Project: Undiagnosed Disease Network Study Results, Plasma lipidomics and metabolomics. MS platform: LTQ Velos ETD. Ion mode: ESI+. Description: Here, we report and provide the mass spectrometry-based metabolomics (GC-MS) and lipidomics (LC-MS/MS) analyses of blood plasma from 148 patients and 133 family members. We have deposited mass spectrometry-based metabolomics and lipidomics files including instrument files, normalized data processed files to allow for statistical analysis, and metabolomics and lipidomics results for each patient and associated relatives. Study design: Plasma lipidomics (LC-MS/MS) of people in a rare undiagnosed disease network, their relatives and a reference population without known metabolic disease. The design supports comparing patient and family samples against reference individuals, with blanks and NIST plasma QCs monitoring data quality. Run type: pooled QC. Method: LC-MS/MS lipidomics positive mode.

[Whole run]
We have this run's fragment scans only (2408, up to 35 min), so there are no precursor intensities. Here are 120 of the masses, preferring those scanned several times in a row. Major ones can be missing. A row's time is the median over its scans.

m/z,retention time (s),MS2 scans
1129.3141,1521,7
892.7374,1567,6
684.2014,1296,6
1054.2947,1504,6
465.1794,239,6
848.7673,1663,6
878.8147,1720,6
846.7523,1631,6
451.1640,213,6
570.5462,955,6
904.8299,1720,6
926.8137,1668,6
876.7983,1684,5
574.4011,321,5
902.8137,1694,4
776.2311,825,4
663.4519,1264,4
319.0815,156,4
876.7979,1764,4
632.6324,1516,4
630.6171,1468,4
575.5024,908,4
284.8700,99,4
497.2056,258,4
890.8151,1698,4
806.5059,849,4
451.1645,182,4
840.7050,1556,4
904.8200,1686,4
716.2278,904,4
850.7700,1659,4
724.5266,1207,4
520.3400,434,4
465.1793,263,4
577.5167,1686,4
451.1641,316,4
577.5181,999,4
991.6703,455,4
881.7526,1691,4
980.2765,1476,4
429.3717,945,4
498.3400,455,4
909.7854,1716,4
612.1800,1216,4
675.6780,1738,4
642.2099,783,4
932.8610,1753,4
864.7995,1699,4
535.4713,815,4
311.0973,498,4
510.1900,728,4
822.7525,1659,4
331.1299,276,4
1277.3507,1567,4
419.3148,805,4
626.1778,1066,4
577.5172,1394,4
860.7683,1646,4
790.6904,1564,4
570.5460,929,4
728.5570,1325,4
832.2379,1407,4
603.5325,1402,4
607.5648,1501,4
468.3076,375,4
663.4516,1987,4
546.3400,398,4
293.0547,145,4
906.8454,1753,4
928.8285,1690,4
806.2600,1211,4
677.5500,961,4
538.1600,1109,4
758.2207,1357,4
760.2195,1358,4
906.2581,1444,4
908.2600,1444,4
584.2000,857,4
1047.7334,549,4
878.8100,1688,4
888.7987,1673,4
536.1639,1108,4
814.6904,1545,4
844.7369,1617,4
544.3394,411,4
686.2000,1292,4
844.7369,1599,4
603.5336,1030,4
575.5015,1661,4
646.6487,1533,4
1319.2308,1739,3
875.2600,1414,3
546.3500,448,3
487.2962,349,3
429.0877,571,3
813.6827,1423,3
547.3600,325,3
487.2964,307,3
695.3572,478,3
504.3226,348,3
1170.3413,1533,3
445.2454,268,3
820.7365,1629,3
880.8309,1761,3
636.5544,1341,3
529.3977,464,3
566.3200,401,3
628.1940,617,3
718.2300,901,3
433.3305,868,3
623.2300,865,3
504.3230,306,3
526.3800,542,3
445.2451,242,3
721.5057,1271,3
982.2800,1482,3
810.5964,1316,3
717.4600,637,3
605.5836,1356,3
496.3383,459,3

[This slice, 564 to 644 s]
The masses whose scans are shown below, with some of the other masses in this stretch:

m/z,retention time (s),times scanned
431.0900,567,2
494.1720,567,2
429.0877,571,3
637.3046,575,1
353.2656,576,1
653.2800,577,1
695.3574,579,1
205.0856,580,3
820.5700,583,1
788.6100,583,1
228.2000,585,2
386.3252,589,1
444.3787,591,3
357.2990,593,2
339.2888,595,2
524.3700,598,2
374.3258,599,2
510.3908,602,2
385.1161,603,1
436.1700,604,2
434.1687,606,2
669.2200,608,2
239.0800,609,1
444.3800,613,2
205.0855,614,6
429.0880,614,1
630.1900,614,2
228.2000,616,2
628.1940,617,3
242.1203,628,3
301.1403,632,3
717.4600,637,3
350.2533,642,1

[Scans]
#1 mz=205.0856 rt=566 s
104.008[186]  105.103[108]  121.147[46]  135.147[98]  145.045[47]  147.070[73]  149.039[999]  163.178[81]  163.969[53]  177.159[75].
Best ion formula, uncertain: C12H13O3+.

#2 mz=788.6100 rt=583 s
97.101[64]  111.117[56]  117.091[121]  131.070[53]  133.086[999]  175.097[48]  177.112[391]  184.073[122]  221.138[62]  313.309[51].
Tentatively CCCCCCCCCCCCCCCCOCCOCCOCCOCCOCCOCCOCCOCCOCCOCCOCCOCCO or a related isomer (C40H82O13, [M+NH4]+). (p = 0.58). Likely class: Organooxygen compounds.
Fragment ions:
- 313.309 C20H41O2+
- 221.138 C10H21O5+
- 177.112 C8H17O4+
- 175.097 C8H15O4+
- 133.086 C6H13O3+
- 131.070 C6H11O3+
- 117.091 C6H13O2+
- 111.117 C8H15+
- 97.101 C7H13+

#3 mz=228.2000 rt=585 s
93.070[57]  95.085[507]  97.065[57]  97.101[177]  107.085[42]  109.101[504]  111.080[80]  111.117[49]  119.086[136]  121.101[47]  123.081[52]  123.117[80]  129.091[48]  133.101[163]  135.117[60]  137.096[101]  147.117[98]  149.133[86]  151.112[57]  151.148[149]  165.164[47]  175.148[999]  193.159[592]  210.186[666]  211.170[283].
Not annotated.

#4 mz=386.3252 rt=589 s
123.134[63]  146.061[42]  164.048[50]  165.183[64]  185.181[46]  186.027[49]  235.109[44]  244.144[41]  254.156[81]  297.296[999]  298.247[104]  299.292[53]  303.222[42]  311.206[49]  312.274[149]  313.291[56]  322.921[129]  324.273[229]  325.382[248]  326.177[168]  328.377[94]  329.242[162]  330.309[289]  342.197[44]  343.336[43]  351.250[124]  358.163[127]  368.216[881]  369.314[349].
Best ion formula, uncertain: C22H44NO4+. This scan alone may not settle the call.

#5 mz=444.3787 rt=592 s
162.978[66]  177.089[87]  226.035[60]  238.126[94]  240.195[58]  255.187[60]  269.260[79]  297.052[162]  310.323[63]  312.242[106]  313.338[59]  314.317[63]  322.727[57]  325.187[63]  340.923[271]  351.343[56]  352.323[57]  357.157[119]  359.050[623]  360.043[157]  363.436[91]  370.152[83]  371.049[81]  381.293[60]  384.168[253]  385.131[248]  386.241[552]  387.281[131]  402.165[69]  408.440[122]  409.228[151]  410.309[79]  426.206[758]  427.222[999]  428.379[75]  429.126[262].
Likely siloxane background ion. This scan alone may not settle the call. (p = 0.93)

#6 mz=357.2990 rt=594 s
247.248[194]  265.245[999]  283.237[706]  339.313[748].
Best ion formula, uncertain: C21H41O4+. Much of the strong signal is not assigned to this ion.

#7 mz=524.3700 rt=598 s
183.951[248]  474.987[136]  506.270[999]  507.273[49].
Best ion formula, uncertain: C26H55NO7P+. Much of the strong signal is not assigned to this ion.

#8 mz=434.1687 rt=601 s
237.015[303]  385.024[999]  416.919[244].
Best ion formula, uncertain: C22H26F2N3O2S+. This scan alone may not settle the call. Much of the strong signal is not assigned to this ion.

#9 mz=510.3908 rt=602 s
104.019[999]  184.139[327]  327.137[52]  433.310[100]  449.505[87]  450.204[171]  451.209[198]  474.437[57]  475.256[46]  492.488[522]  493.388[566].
Best ion formula, uncertain: C26H57NO6P+. This scan alone may not settle the call. Much of the strong signal is not assigned to this ion.

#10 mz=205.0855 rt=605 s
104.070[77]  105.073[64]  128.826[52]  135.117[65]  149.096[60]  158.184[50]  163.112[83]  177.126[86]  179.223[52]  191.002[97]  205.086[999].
Best ion formula, uncertain: C12H13O3+. This scan alone may not settle the call.

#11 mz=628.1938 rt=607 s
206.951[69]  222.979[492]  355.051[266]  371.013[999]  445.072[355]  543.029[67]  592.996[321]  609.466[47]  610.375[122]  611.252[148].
Likely siloxane background ion. This scan alone may not settle the call. (p = 0.93)

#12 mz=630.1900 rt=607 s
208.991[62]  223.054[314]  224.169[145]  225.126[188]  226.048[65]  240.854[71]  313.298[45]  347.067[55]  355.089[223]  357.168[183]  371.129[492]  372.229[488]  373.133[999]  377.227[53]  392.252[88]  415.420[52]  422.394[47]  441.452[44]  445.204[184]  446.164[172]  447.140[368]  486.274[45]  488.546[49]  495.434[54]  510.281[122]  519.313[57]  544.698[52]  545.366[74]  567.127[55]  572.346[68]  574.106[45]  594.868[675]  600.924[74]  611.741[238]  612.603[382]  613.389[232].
Best ion formula, uncertain: C29H37BrN5O6+. This scan alone may not settle the call.

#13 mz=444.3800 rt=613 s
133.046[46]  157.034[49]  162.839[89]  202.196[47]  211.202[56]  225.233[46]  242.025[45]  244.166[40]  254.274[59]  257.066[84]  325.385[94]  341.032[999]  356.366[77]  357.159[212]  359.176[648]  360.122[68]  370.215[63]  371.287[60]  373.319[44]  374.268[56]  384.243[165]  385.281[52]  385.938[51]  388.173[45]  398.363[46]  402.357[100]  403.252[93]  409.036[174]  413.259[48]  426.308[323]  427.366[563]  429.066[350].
Likely siloxane background ion. This scan alone may not settle the call. (p = 0.93)

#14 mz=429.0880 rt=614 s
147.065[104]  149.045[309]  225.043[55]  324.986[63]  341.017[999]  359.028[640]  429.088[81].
Likely siloxane background ion. (p = 0.95)

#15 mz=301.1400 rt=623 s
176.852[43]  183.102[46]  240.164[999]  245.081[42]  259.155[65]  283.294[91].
Ion formula C16H22NaO4+; adduct and structure open. This ion alone may not settle the call.

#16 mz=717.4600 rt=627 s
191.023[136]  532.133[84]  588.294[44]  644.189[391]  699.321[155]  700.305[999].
Best ion formula, uncertain: C42H61N4O6+. This scan alone may not settle the call. Much of the strong signal is not assigned to this ion.

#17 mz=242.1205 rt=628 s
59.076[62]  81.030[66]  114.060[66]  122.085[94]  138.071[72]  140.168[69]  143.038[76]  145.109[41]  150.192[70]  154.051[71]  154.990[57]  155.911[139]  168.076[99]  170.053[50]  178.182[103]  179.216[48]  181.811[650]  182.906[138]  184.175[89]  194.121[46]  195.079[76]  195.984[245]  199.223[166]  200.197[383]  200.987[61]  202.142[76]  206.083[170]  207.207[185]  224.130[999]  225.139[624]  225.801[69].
Best ion formula, uncertain: C12H20NO2S+. This scan alone may not settle the call. Much of the strong signal is not assigned to this ion.

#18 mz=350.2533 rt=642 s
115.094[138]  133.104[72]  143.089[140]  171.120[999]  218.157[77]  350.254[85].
Ranked ion formulas (unconfirmed): C18H40NOS2+, score 0.18.

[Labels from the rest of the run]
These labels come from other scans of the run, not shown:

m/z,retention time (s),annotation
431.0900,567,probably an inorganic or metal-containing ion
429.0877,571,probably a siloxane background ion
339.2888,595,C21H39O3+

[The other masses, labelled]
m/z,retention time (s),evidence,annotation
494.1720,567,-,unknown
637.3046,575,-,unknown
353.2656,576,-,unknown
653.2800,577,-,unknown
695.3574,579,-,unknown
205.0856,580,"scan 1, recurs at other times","tentatively C12H13O3+ (perhaps background, or a peak's tail)"
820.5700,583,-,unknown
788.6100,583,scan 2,"tentatively CCCCCCCCCCCCCCCCOCCOCCOCCOCCOCCOCCOCCOCCOCCOCCOCCOCCO or an isomer, C40H82O13 [M+NH4]+, usually a lab contaminant"
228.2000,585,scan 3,unknown
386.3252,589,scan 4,tentatively C22H44NO4+
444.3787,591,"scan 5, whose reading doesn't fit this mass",unknown
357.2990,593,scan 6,tentatively C21H41O4+ (the spectrum may be mixed)
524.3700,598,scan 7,tentatively C26H55NO7P+ (the spectrum may be mixed)
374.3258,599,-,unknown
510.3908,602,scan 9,tentatively C26H57NO6P+ (the spectrum may be mixed)
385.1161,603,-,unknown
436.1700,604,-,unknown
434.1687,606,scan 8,tentatively C22H26F2N3O2S+ (the spectrum may be mixed)
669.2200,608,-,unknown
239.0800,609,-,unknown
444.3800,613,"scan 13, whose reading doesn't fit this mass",unknown
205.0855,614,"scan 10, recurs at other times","tentatively C12H13O3+ (perhaps background, or a peak's tail)"
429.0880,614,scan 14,probably a siloxane background ion
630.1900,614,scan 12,tentatively C29H37BrN5O6+
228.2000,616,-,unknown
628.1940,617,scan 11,probably a siloxane background ion
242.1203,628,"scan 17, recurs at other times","tentatively C12H20NO2S+ (the spectrum may be mixed) (perhaps background, or a peak's tail)"
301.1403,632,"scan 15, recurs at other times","probably C16H22NaO4+ (perhaps background, or a peak's tail)"
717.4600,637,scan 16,tentatively C42H61N4O6+ (the spectrum may be mixed)
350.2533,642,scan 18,unknown